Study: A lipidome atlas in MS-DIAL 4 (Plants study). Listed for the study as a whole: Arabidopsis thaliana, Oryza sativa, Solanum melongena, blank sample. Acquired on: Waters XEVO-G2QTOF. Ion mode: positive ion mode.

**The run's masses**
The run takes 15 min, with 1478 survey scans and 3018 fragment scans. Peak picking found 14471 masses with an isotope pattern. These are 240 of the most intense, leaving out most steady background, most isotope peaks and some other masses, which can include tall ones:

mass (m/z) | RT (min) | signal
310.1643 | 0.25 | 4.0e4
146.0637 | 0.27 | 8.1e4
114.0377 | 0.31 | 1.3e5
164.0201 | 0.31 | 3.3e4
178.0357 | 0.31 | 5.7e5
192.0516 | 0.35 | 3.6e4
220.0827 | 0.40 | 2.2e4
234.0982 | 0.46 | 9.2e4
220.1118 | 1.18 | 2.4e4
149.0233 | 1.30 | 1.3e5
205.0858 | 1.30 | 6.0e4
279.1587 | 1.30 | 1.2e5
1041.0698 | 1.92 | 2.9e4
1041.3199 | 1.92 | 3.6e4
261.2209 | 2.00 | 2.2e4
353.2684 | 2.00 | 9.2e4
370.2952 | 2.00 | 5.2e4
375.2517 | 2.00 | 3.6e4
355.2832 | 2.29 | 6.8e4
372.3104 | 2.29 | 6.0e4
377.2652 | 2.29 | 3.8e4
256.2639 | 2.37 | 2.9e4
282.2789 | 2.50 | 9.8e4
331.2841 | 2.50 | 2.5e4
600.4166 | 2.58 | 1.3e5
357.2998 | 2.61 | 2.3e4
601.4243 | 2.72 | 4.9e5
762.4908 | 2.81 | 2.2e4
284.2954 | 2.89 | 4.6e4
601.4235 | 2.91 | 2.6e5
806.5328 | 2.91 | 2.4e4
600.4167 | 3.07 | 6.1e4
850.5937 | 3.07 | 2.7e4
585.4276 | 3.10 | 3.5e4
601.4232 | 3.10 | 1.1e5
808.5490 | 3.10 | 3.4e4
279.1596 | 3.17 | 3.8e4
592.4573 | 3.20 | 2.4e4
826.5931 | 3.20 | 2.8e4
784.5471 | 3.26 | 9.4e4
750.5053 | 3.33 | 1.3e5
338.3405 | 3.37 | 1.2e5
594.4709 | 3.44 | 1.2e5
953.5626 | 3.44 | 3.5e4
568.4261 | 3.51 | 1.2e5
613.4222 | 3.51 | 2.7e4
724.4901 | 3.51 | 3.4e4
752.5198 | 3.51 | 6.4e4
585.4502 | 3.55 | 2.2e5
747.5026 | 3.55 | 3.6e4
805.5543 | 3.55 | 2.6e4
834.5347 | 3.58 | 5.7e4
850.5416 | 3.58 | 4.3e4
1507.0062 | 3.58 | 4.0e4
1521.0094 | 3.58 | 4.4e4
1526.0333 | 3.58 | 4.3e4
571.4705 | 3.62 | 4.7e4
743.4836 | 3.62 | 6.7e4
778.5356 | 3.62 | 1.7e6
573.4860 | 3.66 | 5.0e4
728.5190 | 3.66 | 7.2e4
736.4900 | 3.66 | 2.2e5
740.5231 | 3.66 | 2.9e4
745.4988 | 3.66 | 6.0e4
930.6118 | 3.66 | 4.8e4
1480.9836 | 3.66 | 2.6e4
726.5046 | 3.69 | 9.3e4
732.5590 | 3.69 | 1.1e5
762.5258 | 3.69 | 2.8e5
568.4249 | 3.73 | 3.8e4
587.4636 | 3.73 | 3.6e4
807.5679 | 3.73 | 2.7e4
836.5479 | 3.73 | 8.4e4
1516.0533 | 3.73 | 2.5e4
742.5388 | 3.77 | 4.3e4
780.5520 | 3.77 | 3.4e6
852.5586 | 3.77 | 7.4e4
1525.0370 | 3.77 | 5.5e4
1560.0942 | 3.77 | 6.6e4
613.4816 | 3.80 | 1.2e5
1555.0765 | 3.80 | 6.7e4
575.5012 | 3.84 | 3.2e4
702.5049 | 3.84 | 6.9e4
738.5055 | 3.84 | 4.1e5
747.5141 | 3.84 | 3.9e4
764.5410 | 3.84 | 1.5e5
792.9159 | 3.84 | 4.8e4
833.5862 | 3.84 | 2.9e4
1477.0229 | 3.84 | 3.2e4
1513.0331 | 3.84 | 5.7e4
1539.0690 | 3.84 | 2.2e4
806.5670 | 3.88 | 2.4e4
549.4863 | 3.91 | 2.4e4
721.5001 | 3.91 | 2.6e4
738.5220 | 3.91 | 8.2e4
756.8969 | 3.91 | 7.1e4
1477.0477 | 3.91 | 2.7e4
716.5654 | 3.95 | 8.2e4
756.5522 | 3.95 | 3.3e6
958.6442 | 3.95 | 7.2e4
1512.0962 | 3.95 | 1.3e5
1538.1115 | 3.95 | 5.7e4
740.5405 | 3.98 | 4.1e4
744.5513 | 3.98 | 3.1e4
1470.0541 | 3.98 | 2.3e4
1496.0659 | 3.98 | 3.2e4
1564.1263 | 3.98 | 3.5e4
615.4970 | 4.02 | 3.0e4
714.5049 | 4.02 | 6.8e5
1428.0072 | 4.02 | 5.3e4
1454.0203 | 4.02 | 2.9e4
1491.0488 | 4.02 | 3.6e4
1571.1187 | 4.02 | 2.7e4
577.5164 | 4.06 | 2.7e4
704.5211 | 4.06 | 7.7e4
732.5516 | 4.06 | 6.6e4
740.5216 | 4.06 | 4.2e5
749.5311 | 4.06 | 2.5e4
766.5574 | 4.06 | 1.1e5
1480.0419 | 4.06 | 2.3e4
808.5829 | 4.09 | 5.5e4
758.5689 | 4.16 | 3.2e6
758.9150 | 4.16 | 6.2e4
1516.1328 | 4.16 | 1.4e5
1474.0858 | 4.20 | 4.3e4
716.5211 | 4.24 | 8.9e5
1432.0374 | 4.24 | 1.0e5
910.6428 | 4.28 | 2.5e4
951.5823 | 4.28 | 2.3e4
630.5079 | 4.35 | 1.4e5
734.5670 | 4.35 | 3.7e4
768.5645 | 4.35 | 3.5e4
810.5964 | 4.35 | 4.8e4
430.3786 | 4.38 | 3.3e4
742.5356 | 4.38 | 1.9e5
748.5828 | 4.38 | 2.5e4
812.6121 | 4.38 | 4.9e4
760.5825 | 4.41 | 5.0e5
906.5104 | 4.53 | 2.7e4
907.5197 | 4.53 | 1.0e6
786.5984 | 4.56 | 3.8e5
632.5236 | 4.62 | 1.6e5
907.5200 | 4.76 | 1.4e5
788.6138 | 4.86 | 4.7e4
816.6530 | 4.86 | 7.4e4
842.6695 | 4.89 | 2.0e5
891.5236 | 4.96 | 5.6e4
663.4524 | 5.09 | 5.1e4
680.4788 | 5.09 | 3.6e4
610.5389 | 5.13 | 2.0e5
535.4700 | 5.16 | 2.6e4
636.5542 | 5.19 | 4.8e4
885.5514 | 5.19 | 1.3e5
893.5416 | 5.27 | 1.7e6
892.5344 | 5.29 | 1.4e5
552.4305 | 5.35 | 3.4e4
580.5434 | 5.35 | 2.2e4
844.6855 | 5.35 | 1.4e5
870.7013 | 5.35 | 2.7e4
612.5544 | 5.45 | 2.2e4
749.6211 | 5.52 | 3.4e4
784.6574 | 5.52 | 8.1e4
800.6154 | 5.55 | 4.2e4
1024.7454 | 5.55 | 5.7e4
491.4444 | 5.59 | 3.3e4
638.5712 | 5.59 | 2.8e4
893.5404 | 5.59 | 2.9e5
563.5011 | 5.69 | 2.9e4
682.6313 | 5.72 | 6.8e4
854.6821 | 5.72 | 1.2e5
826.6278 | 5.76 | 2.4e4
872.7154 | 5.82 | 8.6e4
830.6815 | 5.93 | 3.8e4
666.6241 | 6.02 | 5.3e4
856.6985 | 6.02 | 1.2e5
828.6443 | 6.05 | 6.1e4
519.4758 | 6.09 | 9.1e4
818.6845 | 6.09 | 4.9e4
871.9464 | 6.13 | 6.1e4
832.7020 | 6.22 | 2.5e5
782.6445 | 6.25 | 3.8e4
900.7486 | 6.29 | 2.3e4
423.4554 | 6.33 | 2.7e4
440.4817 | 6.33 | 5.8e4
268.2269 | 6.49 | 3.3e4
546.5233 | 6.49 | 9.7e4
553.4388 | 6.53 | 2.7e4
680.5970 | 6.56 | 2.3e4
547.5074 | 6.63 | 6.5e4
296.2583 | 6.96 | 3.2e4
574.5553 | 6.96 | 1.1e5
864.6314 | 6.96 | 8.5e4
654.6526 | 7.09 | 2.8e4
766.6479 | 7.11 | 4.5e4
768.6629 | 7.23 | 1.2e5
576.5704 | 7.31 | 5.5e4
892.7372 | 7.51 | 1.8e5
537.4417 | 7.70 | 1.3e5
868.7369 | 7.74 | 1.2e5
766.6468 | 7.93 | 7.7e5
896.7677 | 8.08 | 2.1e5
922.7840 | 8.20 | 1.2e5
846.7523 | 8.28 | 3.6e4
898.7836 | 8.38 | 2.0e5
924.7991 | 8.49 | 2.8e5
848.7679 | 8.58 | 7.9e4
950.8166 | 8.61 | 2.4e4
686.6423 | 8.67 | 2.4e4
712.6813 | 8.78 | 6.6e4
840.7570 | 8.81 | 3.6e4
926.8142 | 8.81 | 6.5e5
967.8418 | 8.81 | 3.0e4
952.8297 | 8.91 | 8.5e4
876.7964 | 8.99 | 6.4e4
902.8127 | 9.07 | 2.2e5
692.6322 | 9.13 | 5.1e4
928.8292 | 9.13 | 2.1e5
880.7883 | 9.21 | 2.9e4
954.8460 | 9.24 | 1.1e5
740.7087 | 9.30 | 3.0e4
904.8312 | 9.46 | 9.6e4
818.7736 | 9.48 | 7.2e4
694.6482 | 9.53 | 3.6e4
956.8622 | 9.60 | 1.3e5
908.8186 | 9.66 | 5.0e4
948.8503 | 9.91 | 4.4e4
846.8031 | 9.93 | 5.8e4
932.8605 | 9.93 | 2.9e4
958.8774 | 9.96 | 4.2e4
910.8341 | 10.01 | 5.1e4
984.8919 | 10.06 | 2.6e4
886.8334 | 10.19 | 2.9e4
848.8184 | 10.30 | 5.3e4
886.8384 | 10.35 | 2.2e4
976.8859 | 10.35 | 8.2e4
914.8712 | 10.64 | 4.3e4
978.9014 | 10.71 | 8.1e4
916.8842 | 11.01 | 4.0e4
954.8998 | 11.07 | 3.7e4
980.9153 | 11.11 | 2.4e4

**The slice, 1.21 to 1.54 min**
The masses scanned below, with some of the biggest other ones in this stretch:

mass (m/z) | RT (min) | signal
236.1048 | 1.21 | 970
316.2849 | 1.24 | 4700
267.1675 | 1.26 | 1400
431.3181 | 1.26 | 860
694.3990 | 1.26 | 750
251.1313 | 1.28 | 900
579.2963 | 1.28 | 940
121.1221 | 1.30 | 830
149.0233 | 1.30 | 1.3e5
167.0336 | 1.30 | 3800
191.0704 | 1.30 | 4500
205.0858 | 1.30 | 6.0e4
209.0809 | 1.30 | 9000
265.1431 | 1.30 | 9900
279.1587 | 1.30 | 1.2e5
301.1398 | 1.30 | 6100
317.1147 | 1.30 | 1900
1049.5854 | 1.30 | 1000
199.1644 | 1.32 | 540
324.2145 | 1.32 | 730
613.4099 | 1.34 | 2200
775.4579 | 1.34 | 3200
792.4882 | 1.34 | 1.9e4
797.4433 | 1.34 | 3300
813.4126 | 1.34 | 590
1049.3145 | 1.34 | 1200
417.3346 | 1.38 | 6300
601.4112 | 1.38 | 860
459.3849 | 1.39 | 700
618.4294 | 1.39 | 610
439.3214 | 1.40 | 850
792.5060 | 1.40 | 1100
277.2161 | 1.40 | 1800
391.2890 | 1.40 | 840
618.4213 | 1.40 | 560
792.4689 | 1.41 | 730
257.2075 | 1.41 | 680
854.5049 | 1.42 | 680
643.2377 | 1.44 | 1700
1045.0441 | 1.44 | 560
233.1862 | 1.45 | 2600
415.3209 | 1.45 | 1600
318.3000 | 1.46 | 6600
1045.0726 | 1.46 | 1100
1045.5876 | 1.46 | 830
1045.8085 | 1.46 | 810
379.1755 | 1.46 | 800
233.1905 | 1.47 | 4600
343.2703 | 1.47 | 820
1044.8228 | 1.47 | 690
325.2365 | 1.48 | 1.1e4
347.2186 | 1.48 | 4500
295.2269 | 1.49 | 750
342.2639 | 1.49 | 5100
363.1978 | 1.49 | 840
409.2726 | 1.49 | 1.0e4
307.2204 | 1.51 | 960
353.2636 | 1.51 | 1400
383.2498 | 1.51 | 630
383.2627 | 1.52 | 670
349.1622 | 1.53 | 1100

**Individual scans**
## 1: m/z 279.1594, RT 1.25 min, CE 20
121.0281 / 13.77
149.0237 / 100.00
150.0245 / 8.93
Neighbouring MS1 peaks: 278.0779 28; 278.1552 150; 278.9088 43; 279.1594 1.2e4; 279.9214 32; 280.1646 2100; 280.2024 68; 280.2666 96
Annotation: Ion C16H23O4+, likely [M+H]+ of C16H22O4; structure open. Confidence 0.70. Likely class: Benzene and substituted derivatives.
Peak assignments: m/z 149.0237 C8H5O3+ | m/z 121.0281 C7H5O2+

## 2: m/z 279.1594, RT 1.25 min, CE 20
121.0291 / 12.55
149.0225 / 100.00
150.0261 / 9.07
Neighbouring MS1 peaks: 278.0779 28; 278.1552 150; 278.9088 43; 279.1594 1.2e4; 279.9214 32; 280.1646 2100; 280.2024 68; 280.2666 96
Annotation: Composition C16H23O4+; not identified further. This scan alone may not settle the call.

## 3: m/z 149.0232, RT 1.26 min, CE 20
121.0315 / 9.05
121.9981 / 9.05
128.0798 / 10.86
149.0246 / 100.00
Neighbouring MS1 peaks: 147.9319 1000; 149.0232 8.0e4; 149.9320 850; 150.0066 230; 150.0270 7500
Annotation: Elutes with scan 1, which has this ion among its fragments, so it may be a piece formed before the scan. From this scan alone: Composition C8H5O3+; not identified further. May be an in-source fragment.

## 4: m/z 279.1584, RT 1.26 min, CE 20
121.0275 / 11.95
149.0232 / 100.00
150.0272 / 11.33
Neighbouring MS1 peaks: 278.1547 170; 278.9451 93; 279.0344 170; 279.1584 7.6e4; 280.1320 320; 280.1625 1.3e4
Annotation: Ion C16H23O4+, likely [M+H]+ of C16H22O4; structure open. Confidence 0.71. Likely class: Benzene and substituted derivatives. This scan alone may not settle the call.
Peak assignments: m/z 149.0232 C8H5O3+

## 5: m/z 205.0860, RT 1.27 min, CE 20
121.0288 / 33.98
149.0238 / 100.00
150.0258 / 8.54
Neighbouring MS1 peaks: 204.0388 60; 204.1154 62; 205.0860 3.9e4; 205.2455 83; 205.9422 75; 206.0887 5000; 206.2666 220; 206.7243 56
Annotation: Composition C12H13O3+; not identified further. Confidence 0.99.
Chance of each structure for C12H14O4 [M+H-H2O]+: 0.42 Monobutyl phthalate, CCCCOC(=O)c1ccccc1C(=O)O | 0.58 none of these
Peak assignments: m/z 149.0238 C8H5O3+ loss of C4H8 | m/z 121.0288 C7H5O2+ loss of C5H8O

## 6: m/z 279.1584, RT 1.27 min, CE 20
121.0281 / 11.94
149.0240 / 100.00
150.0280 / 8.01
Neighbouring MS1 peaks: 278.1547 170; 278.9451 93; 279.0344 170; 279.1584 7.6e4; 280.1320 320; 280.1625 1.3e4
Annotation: Ion C16H23O4+, likely [M+H]+ of C16H22O4; structure open. Confidence 0.77. Likely class: Benzene and substituted derivatives.
Peak assignments: m/z 149.0240 C8H5O3+ | m/z 121.0281 C7H5O2+

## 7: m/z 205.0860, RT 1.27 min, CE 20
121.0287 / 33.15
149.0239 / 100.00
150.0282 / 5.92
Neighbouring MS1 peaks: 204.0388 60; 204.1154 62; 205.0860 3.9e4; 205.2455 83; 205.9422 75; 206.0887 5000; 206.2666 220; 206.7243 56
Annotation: Composition C12H13O3+; not identified further. Confidence 0.99.
Chance of each structure for C12H14O4 [M+H-H2O]+: 0.42 Monobutyl phthalate, CCCCOC(=O)c1ccccc1C(=O)O | 0.58 none of these
Peak assignments: m/z 149.0239 C8H5O3+ loss of C4H8 | m/z 121.0287 C7H5O2+ loss of C5H8O

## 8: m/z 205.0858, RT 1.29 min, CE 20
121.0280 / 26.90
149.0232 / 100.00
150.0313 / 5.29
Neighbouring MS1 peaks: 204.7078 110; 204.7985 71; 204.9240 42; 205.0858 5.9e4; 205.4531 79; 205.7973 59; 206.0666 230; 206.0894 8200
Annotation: Composition C12H13O3+; not identified further. Confidence 1.00. Likely class: Benzene and substituted derivatives.
Peak assignments: m/z 149.0232 C8H5O3+ loss of C4H8 | m/z 121.0280 C7H5O2+ loss of C5H8O

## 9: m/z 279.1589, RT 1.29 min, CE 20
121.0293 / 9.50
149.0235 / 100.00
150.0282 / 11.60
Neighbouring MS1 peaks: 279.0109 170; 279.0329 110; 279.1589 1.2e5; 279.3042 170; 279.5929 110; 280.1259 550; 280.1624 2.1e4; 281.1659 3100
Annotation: Ion C16H23O4+, likely [M+H]+ of C16H22O4; structure open. Confidence 1.00. Likely class: Benzene and substituted derivatives.
Peak assignments: m/z 149.0235 C8H5O3+ | m/z 121.0293 C7H5O2+

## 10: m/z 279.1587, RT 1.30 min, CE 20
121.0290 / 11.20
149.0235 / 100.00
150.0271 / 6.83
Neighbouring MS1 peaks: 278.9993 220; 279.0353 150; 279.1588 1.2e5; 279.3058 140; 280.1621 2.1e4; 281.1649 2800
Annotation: Ion C16H23O4+, likely [M+H]+ of C16H22O4; structure open. Confidence 0.77. Likely class: Benzene and substituted derivatives.
Peak assignments: m/z 149.0235 C8H5O3+ | m/z 121.0290 C7H5O2+

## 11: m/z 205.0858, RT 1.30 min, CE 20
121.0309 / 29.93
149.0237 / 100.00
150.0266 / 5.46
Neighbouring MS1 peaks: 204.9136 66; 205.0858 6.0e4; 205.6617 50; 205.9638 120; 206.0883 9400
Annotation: [M+H-H2O]+ of C12H14O4, probably Monobutyl phthalate, CCCCOC(=O)c1ccccc1C(=O)O. Confidence 0.76. Likely class: Benzene and substituted derivatives.
Chance of each structure for C12H14O4 [M+H-H2O]+: 0.76 Monobutyl phthalate, CCCCOC(=O)c1ccccc1C(=O)O | 0.24 none of these
Peak assignments: m/z 149.0237 C8H5O3+ (*C(=O)c1ccccc1C(=O)O)

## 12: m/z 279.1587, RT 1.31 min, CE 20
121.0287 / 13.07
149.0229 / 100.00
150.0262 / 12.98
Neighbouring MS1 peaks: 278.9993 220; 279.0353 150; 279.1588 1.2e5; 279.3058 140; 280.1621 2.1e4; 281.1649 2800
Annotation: Ion C16H23O4+, likely [M+H]+ of C16H22O4; structure open. Confidence 0.71. Likely class: Benzene and substituted derivatives.
Peak assignments: m/z 149.0229 C8H5O3+ | m/z 121.0287 C7H5O2+

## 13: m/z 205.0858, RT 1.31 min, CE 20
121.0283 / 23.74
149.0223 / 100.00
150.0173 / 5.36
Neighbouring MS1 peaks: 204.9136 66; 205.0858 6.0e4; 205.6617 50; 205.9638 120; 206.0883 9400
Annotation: Composition C12H13O3+; not identified further.

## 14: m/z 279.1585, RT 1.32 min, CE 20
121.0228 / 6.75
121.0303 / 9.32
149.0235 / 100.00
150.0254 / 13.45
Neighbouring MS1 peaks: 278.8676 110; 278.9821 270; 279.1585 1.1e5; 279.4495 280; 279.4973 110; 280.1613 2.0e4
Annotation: Composition C16H23O4+; not identified further. Confidence 0.98. Likely class: Benzene and substituted derivatives. This scan alone may not settle the call.
Peak assignments: m/z 149.0235 C8H5O3+

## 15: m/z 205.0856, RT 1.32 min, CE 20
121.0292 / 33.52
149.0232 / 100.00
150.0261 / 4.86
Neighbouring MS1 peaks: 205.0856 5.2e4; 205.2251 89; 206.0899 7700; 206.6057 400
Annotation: Composition C12H13O3+; not identified further. Confidence 0.99.
Chance of each structure for C12H14O4 [M+H-H2O]+: 0.42 Monobutyl phthalate, CCCCOC(=O)c1ccccc1C(=O)O | 0.58 none of these
Peak assignments: m/z 149.0232 C8H5O3+ loss of C4H8 | m/z 121.0292 C7H5O2+ loss of C5H8O

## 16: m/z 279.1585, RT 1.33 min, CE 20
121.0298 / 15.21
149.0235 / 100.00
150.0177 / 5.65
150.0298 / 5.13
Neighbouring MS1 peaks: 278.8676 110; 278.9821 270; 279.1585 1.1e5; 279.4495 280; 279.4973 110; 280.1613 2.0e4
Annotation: Ion C16H23O4+, likely [M+H]+ of C16H22O4; structure open. Confidence 0.81. Likely class: Benzene and substituted derivatives.
Chance of each structure for C16H22O4 [M+H]+: 0.49 Dibutyl phthalate, CCCCOC(=O)c1ccccc1C(=O)OCCCC | 0.08 Diisobutyl phthalate, CC(C)COC(=O)c1ccccc1C(=O)OCC(C)C | 0.04 Octyl hydrogen phthalate, CCCCCCCCOC(=O)c1ccccc1C(=O)O | 0.39 none of these
Peak assignments: m/z 149.0235 C8H5O3+ | m/z 121.0298 C7H5O2+

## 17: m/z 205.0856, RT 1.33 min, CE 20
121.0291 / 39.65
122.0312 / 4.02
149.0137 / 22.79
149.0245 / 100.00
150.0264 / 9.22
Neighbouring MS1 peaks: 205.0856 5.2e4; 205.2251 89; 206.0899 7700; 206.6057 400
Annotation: Composition C12H13O3+; not identified further. Confidence 0.99.
Chance of each structure for C12H14O4 [M+H-H2O]+: 0.41 Monobutyl phthalate, CCCCOC(=O)c1ccccc1C(=O)O | 0.59 none of these
Peak assignments: m/z 149.0245 C8H5O3+ loss of C4H8 | m/z 121.0291 C7H5O2+ loss of C5H8O

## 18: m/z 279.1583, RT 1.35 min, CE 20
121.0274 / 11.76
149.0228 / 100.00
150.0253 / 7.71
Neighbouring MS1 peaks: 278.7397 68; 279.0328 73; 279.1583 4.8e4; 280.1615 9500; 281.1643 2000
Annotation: Ion C16H23O4+, likely [M+H]+ of C16H22O4; structure open. Confidence 1.00. Likely class: Benzene and substituted derivatives.
Peak assignments: m/z 149.0228 C8H5O3+

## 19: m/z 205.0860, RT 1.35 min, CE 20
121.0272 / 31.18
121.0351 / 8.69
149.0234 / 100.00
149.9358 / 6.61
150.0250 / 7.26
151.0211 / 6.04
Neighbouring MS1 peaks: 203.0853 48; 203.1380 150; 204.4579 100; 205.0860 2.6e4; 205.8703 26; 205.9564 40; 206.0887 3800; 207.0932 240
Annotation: [M+H-H2O]+ of C12H14O4, probably Monobutyl phthalate, CCCCOC(=O)c1ccccc1C(=O)O. Confidence 0.74. Likely class: Benzene and substituted derivatives.
Chance of each structure for C12H14O4 [M+H-H2O]+: 0.74 Monobutyl phthalate, CCCCOC(=O)c1ccccc1C(=O)O | 0.26 none of these
Peak assignments: m/z 149.0234 C8H5O3+ (*C(=O)c1ccccc1C(=O)O)

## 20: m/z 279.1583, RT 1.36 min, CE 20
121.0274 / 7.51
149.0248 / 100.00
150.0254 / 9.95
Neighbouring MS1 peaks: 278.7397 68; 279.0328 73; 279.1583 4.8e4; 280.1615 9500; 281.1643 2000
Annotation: Ion C16H23O4+, likely [M+H]+ of C16H22O4; structure open. Confidence 0.76. Likely class: Benzene and substituted derivatives. This scan alone may not settle the call.
Chance of each structure for C16H22O4 [M+H]+: 0.44 Dibutyl phthalate, CCCCOC(=O)c1ccccc1C(=O)OCCCC | 0.07 Diisobutyl phthalate, CC(C)COC(=O)c1ccccc1C(=O)OCC(C)C | 0.03 Octyl hydrogen phthalate, CCCCCCCCOC(=O)c1ccccc1C(=O)O | 0.46 none of these
Peak assignments: m/z 149.0248 C8H5O3+

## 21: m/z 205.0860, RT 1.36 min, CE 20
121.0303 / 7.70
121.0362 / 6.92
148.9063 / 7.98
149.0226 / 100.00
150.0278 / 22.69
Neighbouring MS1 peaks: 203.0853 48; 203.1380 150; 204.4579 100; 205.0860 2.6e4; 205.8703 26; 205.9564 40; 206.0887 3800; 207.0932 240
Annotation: Composition C12H13O3+; not identified further. This scan alone may not settle the call.

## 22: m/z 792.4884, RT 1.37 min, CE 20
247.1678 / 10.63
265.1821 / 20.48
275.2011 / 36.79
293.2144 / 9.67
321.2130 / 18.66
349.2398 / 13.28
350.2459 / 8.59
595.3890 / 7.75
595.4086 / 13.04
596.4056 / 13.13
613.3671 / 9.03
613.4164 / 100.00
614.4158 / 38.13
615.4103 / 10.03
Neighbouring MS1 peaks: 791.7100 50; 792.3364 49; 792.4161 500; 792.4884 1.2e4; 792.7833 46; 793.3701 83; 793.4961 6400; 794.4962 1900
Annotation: Ion formula probably C43H70NO12+. Confidence 0.58.
Peak assignments: m/z 614.4158 C29H60NO12+ | m/z 613.4164 C30H61O12+ | m/z 596.4056 C29H58NO11+ | m/z 595.4086 C30H59O11+ | m/z 349.2398 C21H33O4+ | m/z 275.2011 C18H27O2+ | m/z 265.1821 C16H25O3+

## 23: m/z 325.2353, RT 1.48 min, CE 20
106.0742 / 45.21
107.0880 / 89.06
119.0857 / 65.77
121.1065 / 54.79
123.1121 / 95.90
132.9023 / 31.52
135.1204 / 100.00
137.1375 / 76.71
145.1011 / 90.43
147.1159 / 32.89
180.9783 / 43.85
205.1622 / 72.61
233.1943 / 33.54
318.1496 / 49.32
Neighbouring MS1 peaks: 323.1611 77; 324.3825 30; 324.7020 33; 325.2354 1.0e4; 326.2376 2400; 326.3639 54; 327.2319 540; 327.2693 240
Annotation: Ion formula probably C19H33O4+. This scan alone may not settle the call. Some main peaks are unassigned, so the spectrum may be mixed.

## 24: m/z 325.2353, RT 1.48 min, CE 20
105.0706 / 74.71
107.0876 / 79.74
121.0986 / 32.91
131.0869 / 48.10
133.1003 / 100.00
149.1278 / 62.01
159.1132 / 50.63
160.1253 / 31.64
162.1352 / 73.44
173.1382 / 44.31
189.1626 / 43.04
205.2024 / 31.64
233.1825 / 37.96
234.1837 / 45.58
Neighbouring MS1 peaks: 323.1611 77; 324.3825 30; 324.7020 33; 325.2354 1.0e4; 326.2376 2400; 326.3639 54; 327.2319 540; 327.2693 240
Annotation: Ion formula probably C19H33O4+. This scan alone may not settle the call. Some main peaks are unassigned, so the spectrum may be mixed.

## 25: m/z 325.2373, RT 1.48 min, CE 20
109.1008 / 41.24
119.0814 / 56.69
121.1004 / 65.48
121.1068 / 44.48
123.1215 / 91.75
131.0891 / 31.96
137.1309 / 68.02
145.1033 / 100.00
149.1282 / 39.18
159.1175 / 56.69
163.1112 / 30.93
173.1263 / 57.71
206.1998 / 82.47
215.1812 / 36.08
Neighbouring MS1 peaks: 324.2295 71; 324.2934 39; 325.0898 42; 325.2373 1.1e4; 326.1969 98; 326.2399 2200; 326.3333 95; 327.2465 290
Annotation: Ion formula probably C19H33O4+. Some main peaks are unassigned, so the spectrum may be mixed.

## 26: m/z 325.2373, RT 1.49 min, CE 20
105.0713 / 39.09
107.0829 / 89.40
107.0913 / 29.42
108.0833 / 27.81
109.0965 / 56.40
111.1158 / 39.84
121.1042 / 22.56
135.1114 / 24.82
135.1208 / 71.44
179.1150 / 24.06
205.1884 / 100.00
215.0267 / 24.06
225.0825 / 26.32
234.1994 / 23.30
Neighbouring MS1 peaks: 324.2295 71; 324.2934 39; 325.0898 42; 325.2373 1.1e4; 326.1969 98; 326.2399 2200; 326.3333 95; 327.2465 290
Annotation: Ion formula probably C19H33O4+. Some main peaks are unassigned, so the spectrum may be mixed.

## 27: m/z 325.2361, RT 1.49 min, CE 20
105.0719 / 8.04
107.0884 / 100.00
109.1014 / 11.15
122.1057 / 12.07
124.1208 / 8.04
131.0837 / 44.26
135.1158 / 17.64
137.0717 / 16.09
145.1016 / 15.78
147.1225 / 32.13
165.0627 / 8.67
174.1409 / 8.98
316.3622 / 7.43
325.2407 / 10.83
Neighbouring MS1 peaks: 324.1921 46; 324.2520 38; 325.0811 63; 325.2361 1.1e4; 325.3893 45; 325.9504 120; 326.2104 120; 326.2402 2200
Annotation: Ion formula probably C19H33O4+. This scan alone may not settle the call. Some main peaks are unassigned, so the spectrum may be mixed.

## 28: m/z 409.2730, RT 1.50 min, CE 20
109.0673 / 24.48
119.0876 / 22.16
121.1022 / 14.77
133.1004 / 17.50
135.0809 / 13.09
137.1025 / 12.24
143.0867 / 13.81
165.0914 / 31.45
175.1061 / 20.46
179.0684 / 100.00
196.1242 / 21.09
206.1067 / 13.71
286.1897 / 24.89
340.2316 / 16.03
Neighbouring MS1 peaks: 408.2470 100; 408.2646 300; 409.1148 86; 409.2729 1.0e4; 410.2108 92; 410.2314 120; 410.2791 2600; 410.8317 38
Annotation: Ion formula probably C27H37O3+. Some main peaks are unassigned, so the spectrum may be mixed.

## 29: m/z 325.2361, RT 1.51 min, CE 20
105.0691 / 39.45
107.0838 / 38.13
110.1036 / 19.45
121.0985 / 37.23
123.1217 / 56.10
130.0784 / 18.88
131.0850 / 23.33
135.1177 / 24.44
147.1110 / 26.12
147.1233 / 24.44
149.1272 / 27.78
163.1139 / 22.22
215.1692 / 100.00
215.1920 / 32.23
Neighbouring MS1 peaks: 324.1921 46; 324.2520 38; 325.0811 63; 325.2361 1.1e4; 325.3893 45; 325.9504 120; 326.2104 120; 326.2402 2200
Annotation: Ion formula probably C19H33O4+. Some main peaks are unassigned, so the spectrum may be mixed.

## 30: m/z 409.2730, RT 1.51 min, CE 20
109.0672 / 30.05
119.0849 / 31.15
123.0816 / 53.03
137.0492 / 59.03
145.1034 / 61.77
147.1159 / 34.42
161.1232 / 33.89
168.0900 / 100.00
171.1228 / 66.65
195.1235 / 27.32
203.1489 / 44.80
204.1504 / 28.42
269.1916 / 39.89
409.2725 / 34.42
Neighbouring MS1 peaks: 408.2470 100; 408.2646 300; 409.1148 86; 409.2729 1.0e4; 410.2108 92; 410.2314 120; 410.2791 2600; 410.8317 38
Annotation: Ion formula probably C27H37O3+. Some main peaks are unassigned, so the spectrum may be mixed.

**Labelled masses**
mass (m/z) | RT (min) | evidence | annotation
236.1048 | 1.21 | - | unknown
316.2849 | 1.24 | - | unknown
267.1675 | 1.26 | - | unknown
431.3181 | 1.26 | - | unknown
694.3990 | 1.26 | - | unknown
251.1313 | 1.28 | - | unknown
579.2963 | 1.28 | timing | probably [2M+Na]+ of the molecule that gives 279.1587 (C16H22O4)
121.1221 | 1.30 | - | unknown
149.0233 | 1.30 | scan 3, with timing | C8H5O3+, probably an in-source fragment of the molecule that gives 279.1587 (C16H22O4)
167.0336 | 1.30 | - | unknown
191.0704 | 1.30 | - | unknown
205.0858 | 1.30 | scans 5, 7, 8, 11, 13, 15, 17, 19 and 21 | likely Monobutyl phthalate, C12H14O4 [M+H-H2O]+, usually a lab contaminant
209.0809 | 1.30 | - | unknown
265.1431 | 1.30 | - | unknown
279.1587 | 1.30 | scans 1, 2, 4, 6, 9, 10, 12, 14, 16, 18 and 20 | probably C16H22O4 [M+H]+
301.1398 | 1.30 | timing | probably [M+Na]+ of the molecule that gives 279.1587 (C16H22O4)
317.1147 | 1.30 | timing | probably [M+K]+ of the molecule that gives 279.1587 (C16H22O4)
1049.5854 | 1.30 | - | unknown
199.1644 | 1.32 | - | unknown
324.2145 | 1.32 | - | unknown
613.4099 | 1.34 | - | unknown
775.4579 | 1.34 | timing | probably [M+H]+ of the molecule that gives 792.4882 (tentatively C43H66O12)
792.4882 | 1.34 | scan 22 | tentatively C43H70NO12+, which with 775.4579, 797.4433 and 813.4126 fits [M+NH4]+ of C43H66O12
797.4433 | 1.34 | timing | probably [M+Na]+ of the molecule that gives 792.4882 (tentatively C43H66O12)
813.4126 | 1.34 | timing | probably [M+K]+ of the molecule that gives 792.4882 (tentatively C43H66O12)
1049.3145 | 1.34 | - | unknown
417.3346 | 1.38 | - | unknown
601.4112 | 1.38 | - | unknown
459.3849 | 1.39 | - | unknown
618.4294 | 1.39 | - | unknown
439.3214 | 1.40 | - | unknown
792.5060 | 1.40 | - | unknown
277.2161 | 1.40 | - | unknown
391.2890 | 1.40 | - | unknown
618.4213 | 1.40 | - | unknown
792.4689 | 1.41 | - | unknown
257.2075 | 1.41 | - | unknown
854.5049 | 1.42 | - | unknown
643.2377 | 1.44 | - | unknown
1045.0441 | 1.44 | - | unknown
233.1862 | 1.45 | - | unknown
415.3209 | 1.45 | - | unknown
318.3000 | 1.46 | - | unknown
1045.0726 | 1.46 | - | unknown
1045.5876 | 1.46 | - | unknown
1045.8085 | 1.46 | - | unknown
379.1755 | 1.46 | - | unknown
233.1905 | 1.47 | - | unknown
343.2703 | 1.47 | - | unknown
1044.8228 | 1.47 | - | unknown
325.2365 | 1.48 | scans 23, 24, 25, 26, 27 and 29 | tentatively C19H33O4+ (the spectrum may be mixed), which with 347.2186 and 342.2639 fits [M+H]+ of C19H32O4
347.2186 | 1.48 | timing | probably [M+Na]+ of the molecule that gives 325.2365 (tentatively C19H32O4)
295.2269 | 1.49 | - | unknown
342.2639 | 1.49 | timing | probably [M+NH4]+ of the molecule that gives 325.2365 (tentatively C19H32O4)
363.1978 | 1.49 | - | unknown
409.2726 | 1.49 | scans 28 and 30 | tentatively C27H37O3+ (the spectrum may be mixed)
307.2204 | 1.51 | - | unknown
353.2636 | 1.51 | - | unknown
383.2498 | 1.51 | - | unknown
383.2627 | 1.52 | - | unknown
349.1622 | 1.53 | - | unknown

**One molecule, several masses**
- At 1.30 min, 5 masses probably come from one molecule, C16H22O4: 279.1587 [M+H]+, 301.1398 [M+Na]+, 317.1147 [M+K]+, 579.2963 [2M+Na]+ and 149.0233 fragment.
- At 1.34 min, 4 masses probably come from one molecule, C43H66O12: 792.4882 [M+NH4]+, 775.4579 [M+H]+, 797.4433 [M+Na]+ and 813.4126 [M+K]+.
- At 1.48 min, 3 masses probably come from one molecule, C19H32O4: 325.2365 [M+H]+, 347.2186 [M+Na]+ and 342.2639 [M+NH4]+.